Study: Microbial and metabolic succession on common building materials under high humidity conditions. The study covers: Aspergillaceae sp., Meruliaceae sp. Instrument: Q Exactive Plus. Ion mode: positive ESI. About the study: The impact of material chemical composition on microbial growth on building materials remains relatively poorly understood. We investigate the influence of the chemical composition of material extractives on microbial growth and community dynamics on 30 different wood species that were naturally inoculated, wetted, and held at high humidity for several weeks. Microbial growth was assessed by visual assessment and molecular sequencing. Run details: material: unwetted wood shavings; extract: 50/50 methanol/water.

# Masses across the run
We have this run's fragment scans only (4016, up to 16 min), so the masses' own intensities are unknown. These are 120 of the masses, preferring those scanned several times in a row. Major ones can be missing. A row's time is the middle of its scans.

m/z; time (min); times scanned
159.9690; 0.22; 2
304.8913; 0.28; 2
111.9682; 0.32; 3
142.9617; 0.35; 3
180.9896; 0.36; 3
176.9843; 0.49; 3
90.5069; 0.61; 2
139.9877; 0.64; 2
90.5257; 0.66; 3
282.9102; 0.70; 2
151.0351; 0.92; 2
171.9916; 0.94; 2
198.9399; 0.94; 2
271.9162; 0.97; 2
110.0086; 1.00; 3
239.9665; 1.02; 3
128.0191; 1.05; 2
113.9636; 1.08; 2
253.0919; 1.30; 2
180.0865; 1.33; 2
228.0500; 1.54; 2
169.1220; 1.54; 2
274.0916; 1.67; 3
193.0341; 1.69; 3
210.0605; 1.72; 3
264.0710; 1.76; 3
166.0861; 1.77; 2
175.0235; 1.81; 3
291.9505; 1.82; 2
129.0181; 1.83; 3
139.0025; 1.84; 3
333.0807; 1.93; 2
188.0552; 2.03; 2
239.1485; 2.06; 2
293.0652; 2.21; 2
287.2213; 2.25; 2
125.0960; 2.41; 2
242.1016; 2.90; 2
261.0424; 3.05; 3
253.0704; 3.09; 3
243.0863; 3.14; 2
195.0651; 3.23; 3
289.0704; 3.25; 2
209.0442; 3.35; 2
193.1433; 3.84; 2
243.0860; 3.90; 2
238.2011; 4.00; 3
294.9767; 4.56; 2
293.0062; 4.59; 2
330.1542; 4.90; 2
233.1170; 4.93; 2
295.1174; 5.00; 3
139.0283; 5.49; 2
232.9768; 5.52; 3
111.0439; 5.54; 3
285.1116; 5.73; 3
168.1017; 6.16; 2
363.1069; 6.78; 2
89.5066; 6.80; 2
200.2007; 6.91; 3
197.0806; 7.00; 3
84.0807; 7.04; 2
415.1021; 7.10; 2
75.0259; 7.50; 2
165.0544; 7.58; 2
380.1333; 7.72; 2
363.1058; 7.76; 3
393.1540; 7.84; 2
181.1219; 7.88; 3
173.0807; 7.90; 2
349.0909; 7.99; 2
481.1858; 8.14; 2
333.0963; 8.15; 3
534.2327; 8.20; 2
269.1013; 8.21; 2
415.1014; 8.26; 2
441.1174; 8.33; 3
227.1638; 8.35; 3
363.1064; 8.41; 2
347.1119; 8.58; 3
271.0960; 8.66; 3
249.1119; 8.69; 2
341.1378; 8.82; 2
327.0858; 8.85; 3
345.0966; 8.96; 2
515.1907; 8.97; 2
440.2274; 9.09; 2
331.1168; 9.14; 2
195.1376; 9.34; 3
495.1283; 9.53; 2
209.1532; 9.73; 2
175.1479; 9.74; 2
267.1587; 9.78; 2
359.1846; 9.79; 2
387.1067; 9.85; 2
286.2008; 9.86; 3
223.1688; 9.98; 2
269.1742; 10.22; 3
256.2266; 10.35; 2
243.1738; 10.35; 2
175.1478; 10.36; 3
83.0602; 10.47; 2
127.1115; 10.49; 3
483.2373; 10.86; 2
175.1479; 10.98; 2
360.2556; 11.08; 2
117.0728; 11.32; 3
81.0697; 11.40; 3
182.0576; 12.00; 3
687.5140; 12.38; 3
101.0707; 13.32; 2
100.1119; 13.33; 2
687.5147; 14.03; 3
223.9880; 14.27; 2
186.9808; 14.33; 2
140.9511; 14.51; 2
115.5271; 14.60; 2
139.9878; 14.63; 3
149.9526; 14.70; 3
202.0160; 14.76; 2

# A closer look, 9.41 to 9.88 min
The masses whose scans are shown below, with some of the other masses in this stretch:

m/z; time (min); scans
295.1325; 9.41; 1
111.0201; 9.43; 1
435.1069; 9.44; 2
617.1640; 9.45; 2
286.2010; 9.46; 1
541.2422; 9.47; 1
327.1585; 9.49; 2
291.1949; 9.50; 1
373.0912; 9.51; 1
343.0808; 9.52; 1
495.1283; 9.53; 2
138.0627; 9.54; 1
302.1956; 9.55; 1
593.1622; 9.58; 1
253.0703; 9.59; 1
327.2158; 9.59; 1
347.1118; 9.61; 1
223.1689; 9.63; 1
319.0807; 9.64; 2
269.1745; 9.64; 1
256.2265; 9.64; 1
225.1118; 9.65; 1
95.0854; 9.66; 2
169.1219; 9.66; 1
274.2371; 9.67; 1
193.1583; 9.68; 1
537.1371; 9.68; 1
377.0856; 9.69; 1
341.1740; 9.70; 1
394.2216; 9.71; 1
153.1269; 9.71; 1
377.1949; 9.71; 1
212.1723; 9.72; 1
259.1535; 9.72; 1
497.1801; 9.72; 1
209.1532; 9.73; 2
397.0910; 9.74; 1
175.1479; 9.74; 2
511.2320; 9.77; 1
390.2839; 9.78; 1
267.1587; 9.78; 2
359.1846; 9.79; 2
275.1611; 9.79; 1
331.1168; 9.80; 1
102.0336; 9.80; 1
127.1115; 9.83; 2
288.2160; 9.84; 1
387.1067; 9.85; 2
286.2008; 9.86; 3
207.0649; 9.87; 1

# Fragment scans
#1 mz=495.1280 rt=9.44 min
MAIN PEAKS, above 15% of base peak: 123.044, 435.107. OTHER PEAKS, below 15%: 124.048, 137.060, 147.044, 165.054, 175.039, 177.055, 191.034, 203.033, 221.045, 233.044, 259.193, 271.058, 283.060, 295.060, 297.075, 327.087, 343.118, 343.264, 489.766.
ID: Likely formula C26H22O10 ([M+H]+, ion C26H23O10+). (p = 0.95).
Annotated peaks:
- 435.107 C24H19O8+
- 297.075 C17H13O5+
- 283.060 C16H11O5+
- 203.033 C11H7O4+
- 191.034 C10H7O4+
- 165.054 C9H9O3+
- 147.044 C9H7O2+
- 123.044 C7H7O2+

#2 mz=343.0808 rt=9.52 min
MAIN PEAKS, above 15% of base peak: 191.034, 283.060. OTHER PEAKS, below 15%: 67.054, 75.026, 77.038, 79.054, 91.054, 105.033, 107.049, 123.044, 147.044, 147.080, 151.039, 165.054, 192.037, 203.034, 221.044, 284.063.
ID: The ion is C18H15O7+. (p = 1.00).
Annotated peaks:
- 283.060 C16H11O5+
- 221.044 C11H9O5+
- 191.034 C10H7O4+
- 165.054 C9H9O3+
- 151.039 C8H7O3+
- 147.080 C10H11O+
- 147.044 C9H7O2+
- 123.044 C7H7O2+
- 107.049 C7H7O+
- 91.054 C7H7+
- 79.054 C6H7+
- 77.038 C6H5+

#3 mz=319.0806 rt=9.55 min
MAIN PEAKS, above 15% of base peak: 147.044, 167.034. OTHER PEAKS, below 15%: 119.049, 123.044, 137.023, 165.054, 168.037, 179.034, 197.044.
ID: Likely formula C16H14O7 ([M+H]+, ion C16H15O7+). (p = 0.99). Class: Flavonoids.
Annotated peaks:
- 197.044 C9H9O5+
- 179.034 C9H7O4+
- 167.034 C8H7O4+
- 165.054 C9H9O3+
- 147.044 C9H7O2+
- 137.023 C7H5O3+
- 123.044 C7H7O2+
Possible structures for C16H14O7 [M+H]+ (probability):
- O=Cc1c(O)cc(O)c2c1OC(c1ccc(O)c(O)c1)C(O)C2: 0.20
- O=Cc1c(O)cc2c(c1O)CC(O)C(c1ccc(O)c(O)c1)O2: 0.18
- Oc1ccc(C2Oc3cc4c(c(O)c3CC2O)OCO4)cc1O (in silico): 0.06
- other: 0.56

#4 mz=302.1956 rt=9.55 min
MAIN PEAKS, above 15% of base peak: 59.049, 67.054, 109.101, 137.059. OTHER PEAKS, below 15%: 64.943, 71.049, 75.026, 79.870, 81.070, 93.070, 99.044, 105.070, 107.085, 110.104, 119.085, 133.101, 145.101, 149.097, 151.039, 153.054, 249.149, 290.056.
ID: Likely formula C15H24O5 ([M+NH4]+, ion C15H28NO5+). (p = 0.96).
Annotated peaks:
- 153.054 C8H9O3+
- 145.101 C11H13+
- 137.059 C8H9O2+
- 133.101 C10H13+
- 119.085 C9H11+
- 109.101 C8H13+
- 107.085 C8H11+
- 105.070 C8H9+
- 99.044 C5H7O2+
- 81.070 C6H9+
- 67.054 C5H7+
- 59.049 C3H7O+

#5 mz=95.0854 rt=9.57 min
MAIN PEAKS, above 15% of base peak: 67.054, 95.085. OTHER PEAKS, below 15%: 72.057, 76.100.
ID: The ion is C7H11+. Possibly formed in the source. (p = 0.99).
Annotated peaks:
- 95.085 precursor
- 67.054 C5H7+

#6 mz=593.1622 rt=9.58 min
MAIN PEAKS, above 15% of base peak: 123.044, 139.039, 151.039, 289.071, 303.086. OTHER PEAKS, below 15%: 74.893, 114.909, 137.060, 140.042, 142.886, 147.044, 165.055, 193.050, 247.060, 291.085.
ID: The ion is C31H29O12+. (p = 1.00). Class: Flavonoids.
Annotated peaks:
- 303.086 C16H15O6+
- 291.085 C15H15O6+
- 289.071 C15H13O6+
- 247.060 C13H11O5+
- 193.050 C10H9O4+
- 165.055 C9H9O3+
- 151.039 C8H7O3+
- 147.044 C9H7O2+
- 139.039 C7H7O3+
- 137.060 C8H9O2+
- 123.044 C7H7O2+

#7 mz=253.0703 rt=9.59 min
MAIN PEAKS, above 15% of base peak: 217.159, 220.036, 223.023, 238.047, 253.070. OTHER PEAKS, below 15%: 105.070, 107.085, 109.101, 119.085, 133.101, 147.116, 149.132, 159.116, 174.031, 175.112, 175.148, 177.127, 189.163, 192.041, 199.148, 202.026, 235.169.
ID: Tentative composition C12H13O6+. (p = 0.60).
Annotated peaks:
- 253.070 precursor
- 238.047 C11H10O6+•
- 223.023 C10H7O6+
- 220.036 C11H8O5+•
- 202.026 C11H6O4+•
- 192.041 C10H8O4+•
- 174.031 C10H6O3+•
- 119.085 C9H11+
- 107.085 C8H11+
- 105.070 C8H9+

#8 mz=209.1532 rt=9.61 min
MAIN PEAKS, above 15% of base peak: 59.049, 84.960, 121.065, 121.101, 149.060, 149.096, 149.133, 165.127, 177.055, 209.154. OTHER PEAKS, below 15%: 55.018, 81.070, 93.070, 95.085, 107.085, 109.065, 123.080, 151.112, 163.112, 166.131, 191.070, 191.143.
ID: The ion is C13H21O2+. (p = 1.00).
Annotated peaks:
- 209.154 precursor
- 191.143 C13H19O+
- 165.127 C11H17O+
- 163.112 C11H15O+
- 151.112 C10H15O+
- 149.133 C11H17+
- 149.096 C10H13O+
- 123.080 C8H11O+
- 121.101 C9H13+
- 121.065 C8H9O+
- 109.065 C7H9O+
- 107.085 C8H11+
- 95.085 C7H11+
- 93.070 C7H9+
- 81.070 C6H9+
- 59.049 C3H7O+
- 55.018 C3H3O+

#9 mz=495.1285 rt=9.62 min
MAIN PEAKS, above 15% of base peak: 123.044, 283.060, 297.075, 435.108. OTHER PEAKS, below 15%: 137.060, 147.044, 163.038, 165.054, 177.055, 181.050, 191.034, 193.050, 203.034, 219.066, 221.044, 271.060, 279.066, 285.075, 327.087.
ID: Likely formula C26H22O10 ([M+H]+, ion C26H23O10+). (p = 0.96).
Annotated peaks:
- 435.108 C24H19O8+
- 297.075 C17H13O5+
- 283.060 C16H11O5+
- 221.044 C11H9O5+
- 203.034 C11H7O4+
- 191.034 C10H7O4+
- 165.054 C9H9O3+
- 147.044 C9H7O2+
- 137.060 C8H9O2+
- 123.044 C7H7O2+

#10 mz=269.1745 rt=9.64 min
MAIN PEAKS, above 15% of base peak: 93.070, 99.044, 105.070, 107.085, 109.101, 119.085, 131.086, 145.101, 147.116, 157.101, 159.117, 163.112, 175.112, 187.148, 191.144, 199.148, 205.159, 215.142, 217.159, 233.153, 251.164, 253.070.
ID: The ion is C15H25O4+. (p = 1.00).
Annotated peaks:
- 251.164 C15H23O3+
- 233.153 C15H21O2+
- 215.142 C15H19O+
- 205.159 C14H21O+
- 191.144 C13H19O+
- 187.148 C14H19+
- 175.112 C12H15O+
- 163.112 C11H15O+
- 159.117 C12H15+
- 157.101 C12H13+
- 147.116 C11H15+
- 145.101 C11H13+
- 131.086 C10H11+
- 119.085 C9H11+
- 109.101 C8H13+
- 107.085 C8H11+
- 105.070 C8H9+
- 99.044 C5H7O2+
- 93.070 C7H9+

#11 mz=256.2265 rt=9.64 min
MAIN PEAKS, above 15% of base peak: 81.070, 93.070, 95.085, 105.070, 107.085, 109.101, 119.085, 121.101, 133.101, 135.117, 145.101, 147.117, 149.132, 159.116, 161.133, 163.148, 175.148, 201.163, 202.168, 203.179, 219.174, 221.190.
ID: Likely formula C15H26O2 ([M+NH4]+, ion C15H30NO2+). (p = 0.86).
Annotated peaks:
- 221.190 C15H25O+
- 203.179 C15H23+
- 175.148 C13H19+
- 163.148 C12H19+
- 161.133 C12H17+
- 135.117 C10H15+
- 133.101 C10H13+
- 121.101 C9H13+
- 119.085 C9H11+
- 109.101 C8H13+
- 107.085 C8H11+
- 105.070 C8H9+
- 95.085 C7H11+
- 93.070 C7H9+
- 81.070 C6H9+

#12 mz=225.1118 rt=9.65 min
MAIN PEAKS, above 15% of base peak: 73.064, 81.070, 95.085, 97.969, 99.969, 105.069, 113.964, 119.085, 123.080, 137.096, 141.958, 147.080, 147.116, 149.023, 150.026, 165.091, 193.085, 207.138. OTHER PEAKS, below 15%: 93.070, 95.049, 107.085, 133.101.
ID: The ion is C12H17O4+. (p = 0.99).
Annotated peaks:
- 193.085 C11H13O3+
- 165.091 C10H13O2+
- 147.116 C11H15+
- 147.080 C10H11O+
- 137.096 C9H13O+
- 133.101 C10H13+
- 123.080 C8H11O+
- 119.085 C9H11+
- 107.085 C8H11+
- 105.069 C8H9+
- 95.085 C7H11+
- 95.049 C6H7O+
- 93.070 C7H9+
- 81.070 C6H9+
- 73.064 C4H9O+
Possible structures for C12H16O4 [M+H]+ (probability):
- CC(=O)OC1CC2C(=O)C(=O)C1(C)C2(C)C: 0.09
- COC(=O)C12CCC(C)C1C(=O)CC(=O)C2: 0.04
- CC12CCC(=O)C(OCC=O)C1CCC2=O: 0.03
- other: 0.84

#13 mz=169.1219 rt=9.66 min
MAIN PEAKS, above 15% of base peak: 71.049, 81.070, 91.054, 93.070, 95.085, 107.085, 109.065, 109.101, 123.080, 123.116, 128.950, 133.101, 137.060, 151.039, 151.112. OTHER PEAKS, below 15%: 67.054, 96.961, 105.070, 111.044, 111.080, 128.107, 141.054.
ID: Likely formula C10H16O2 ([M+H]+, ion C10H17O2+). (p = 0.95).
Annotated peaks:
- 151.112 C10H15O+
- 133.101 C10H13+
- 123.116 C9H15+
- 123.080 C8H11O+
- 111.080 C7H11O+
- 111.044 C6H7O2+
- 109.101 C8H13+
- 109.065 C7H9O+
- 107.085 C8H11+
- 105.070 C8H9+
- 95.085 C7H11+
- 93.070 C7H9+
- 91.054 C7H7+
- 81.070 C6H9+
- 71.049 C4H7O+
- 67.054 C5H7+

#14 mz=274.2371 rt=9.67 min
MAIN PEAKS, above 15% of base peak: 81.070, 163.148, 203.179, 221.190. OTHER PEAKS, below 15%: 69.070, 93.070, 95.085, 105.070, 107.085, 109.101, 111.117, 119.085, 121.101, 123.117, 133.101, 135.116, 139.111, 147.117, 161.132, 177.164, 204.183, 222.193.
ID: Likely formula C15H28O3 ([M+NH4]+, ion C15H32NO3+). (p = 0.90). Class: Prenol lipids.
Annotated peaks:
- 221.190 C15H25O+
- 203.179 C15H23+
- 177.164 C13H21+
- 163.148 C12H19+
- 161.132 C12H17+
- 147.117 C11H15+
- 139.111 C9H15O+
- 135.116 C10H15+
- 133.101 C10H13+
- 123.117 C9H15+
- 121.101 C9H13+
- 119.085 C9H11+
- 111.117 C8H15+
- 109.101 C8H13+
- 107.085 C8H11+
- 105.070 C8H9+
- 95.085 C7H11+
- 93.070 C7H9+
- 81.070 C6H9+
- 69.070 C5H9+

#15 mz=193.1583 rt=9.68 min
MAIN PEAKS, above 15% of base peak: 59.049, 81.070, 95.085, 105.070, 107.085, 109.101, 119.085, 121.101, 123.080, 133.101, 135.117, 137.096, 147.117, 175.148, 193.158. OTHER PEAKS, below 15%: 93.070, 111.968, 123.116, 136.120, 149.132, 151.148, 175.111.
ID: The ion is C13H21O+. (p = 1.00).
Annotated peaks:
- 193.158 precursor
- 175.148 C13H19+
- 151.148 C11H19+
- 149.132 C11H17+
- 147.117 C11H15+
- 137.096 C9H13O+
- 135.117 C10H15+
- 133.101 C10H13+
- 123.116 C9H15+
- 123.080 C8H11O+
- 121.101 C9H13+
- 119.085 C9H11+
- 109.101 C8H13+
- 107.085 C8H11+
- 105.070 C8H9+
- 95.085 C7H11+
- 93.070 C7H9+
- 81.070 C6H9+
- 59.049 C3H7O+

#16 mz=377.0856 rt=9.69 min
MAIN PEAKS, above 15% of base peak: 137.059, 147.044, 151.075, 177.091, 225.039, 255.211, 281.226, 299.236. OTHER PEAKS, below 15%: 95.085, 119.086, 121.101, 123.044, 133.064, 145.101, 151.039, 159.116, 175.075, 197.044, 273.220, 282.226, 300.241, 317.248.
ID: Formula candidates: C18H17O9+ 0.60. Under C18H17O9+: fragment formulas: 225.039 C10H9O6+, 197.044 C9H9O5+, 177.091 C11H13O2+, 175.075 C11H11O2+, 151.075 C9H11O2+, 151.039 C8H7O3+, 147.044 C9H7O2+, 145.101 C11H13+, 137.059 C8H9O2+, 133.064 C9H9O+, 123.044 C7H7O2+, 119.086 C9H11+, 95.085 C7H11+. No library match.

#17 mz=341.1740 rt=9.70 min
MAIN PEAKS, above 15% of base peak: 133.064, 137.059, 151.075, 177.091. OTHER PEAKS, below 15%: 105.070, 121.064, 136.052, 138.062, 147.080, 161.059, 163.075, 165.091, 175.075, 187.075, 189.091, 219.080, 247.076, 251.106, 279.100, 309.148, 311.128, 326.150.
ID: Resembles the [M+H-2H2O]+ spectrum of Secoisolariciresinol (COc1cc(CC(CO)C(CO)Cc2ccc(O)c(OC)c2)ccc1O, m/z 327.1591); the precursor differs by +CH2. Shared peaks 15, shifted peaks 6. Ion formula C21H25O4+. Treat the relationship as a lead only.
Annotated peaks:
- 309.148 C20H21O3+
- 189.091 C12H13O2+
- 187.075 C12H11O2+
- 177.091 C11H13O2+
- 175.075 C11H11O2+
- 165.091 C10H13O2+
- 163.075 C10H11O2+
- 151.075 C9H11O2+
- 147.080 C10H11O+
- 137.059 C8H9O2+
- 133.064 C9H9O+
- 121.064 C8H9O+
- 105.070 C8H9+

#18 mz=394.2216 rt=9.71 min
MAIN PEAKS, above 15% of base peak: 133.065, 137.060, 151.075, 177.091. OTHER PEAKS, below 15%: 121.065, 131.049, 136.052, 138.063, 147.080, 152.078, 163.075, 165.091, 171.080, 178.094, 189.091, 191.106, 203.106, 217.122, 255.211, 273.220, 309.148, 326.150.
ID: [M+NH4]+ of C21H28O6; a weak lead is COc1cc(CC(CO)C(CO)Cc2ccc(OC)c(OC)c2)ccc1O or something close to it. (p = 0.51). Class: Dibenzylbutane lignans.
Annotated peaks:
- 326.150 C20H22O4+•
- 217.122 C14H17O2+
- 203.106 C13H15O2+
- 189.091 C12H13O2+
- 177.091 C11H13O2+
- 165.091 C10H13O2+
- 163.075 C10H11O2+
- 151.075 C9H11O2+
- 147.080 C10H11O+
- 137.060 C8H9O2+
- 133.065 C9H9O+
- 121.065 C8H9O+

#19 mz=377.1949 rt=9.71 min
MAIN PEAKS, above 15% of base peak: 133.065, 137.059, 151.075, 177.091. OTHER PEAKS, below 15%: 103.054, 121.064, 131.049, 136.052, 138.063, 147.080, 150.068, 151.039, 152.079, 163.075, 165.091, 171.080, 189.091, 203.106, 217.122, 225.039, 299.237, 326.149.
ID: Comes out with scan 18, and the two masses fit one molecule, C21H28O6, as [M+NH4]+ there and [M+H]+ here. That would make the ion C21H29O6+.
Annotated peaks:
- 225.039 C10H9O6+
- 203.106 C13H15O2+
- 189.091 C12H13O2+
- 177.091 C11H13O2+
- 165.091 C10H13O2+
- 163.075 C10H11O2+
- 151.075 C9H11O2+
- 147.080 C10H11O+
- 137.059 C8H9O2+
- 133.065 C9H9O+
- 121.064 C8H9O+

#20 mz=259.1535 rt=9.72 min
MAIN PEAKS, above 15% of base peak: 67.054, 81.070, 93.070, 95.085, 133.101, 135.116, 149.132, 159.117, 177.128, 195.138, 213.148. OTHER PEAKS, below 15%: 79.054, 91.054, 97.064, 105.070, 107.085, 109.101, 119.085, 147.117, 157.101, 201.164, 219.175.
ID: Likely formula C13H22O5 ([M+H]+, ion C13H23O5+). (p = 0.84).
Annotated peaks:
- 213.148 C12H21O3+
- 195.138 C12H19O2+
- 177.128 C12H17O+
- 159.117 C12H15+
- 157.101 C12H13+
- 149.132 C11H17+
- 147.117 C11H15+
- 135.116 C10H15+
- 133.101 C10H13+
- 119.085 C9H11+
- 109.101 C8H13+
- 107.085 C8H11+
- 105.070 C8H9+
- 97.064 C6H9O+
- 95.085 C7H11+
- 93.070 C7H9+
- 91.054 C7H7+
- 81.070 C6H9+
- 79.054 C6H7+
- 67.054 C5H7+

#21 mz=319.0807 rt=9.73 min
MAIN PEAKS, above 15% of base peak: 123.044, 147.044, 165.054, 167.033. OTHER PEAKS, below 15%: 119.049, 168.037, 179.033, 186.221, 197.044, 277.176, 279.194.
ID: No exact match. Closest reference: 3`,4,4`,5,7-Pentahydroxyflavan, Oc1cc(O)c2c(c1)OC(c1ccc(O)c(O)c1)CC2O ([M+H]+ 291.0863), shifted by +27.9949 (+CO). (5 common, 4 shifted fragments) Likely C16H14O7, observed as [M+H]+. The formula is firmer than the structure.
Annotated peaks:
- 179.033 C9H7O4+
- 167.033 C8H7O4+
- 165.054 C9H9O3+
- 147.044 C9H7O2+
- 123.044 C7H7O2+
- 119.049 C8H7O+

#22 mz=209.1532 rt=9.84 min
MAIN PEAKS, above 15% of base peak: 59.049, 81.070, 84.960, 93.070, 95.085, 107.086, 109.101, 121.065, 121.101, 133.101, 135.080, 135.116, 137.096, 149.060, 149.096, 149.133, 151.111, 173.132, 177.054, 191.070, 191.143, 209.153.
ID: The ion is C13H21O2+. (p = 1.00).
Annotated peaks:
- 209.153 precursor
- 191.143 C13H19O+
- 173.132 C13H17+
- 151.111 C10H15O+
- 149.133 C11H17+
- 149.096 C10H13O+
- 137.096 C9H13O+
- 135.116 C10H15+
- 135.080 C9H11O+
- 133.101 C10H13+
- 121.101 C9H13+
- 121.065 C8H9O+
- 109.101 C8H13+
- 107.086 C8H11+
- 95.085 C7H11+
- 93.070 C7H9+
- 81.070 C6H9+
- 59.049 C3H7O+

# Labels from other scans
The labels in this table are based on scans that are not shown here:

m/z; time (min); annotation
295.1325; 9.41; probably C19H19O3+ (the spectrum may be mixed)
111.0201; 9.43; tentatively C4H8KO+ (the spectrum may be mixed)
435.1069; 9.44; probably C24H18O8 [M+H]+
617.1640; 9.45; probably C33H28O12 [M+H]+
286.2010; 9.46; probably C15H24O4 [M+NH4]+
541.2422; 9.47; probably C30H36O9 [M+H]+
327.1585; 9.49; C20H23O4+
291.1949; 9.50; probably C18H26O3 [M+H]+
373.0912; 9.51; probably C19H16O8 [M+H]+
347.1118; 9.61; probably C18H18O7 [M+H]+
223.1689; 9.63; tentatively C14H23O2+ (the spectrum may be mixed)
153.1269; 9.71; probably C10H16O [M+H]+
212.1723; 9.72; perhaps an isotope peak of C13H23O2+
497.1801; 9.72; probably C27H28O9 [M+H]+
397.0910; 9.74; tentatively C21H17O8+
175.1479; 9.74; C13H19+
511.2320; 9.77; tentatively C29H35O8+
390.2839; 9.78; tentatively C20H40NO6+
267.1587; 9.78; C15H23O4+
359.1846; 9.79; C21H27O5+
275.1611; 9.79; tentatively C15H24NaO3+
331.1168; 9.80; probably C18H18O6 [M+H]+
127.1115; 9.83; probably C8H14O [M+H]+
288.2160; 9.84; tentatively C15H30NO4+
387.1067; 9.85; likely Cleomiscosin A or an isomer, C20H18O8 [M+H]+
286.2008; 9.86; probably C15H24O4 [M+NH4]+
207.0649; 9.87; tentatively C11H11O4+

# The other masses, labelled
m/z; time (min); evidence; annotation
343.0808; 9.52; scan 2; C18H15O7+
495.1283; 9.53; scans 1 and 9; probably C26H22O10 [M+H]+
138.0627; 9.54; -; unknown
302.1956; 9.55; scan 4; probably C15H24O5 [M+NH4]+
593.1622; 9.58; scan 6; C31H29O12+
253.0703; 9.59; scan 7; tentatively C12H13O6+
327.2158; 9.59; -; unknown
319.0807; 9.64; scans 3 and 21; probably C16H14O7 [M+H]+
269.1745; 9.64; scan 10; C15H25O4+
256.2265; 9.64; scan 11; probably C15H26O2 [M+NH4]+
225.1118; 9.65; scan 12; C12H17O4+
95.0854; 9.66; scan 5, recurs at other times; C7H11+ (perhaps background, or a peak's tail)
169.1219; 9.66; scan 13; probably C10H16O2 [M+H]+
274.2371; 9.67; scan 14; probably C15H28O3 [M+NH4]+
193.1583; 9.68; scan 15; C13H21O+
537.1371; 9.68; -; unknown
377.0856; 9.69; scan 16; unknown
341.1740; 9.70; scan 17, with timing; probably [M+H-2H2O]+ of the molecule that gives 394.2216 (tentatively COc1cc(CC(CO)C(CO)Cc2ccc(OC)c(OC)c2)ccc1O or an isomer)
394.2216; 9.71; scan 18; tentatively COc1cc(CC(CO)C(CO)Cc2ccc(OC)c(OC)c2)ccc1O or an isomer, C21H28O6 [M+NH4]+
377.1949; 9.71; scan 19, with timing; probably [M+H]+ of the molecule that gives 394.2216 (tentatively COc1cc(CC(CO)C(CO)Cc2ccc(OC)c(OC)c2)ccc1O or an isomer)
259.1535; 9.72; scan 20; probably C13H22O5 [M+H]+
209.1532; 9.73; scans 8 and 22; C13H21O2+
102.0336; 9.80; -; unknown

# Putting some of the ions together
- At 9.71 min, 3 masses probably come from one molecule, tentatively COc1cc(CC(CO)C(CO)Cc2ccc(OC)c(OC)c2)ccc1O or an isomer (C21H28O6): 394.2216 [M+NH4]+, 377.1949 [M+H]+ and 341.1740 [M+H-2H2O]+.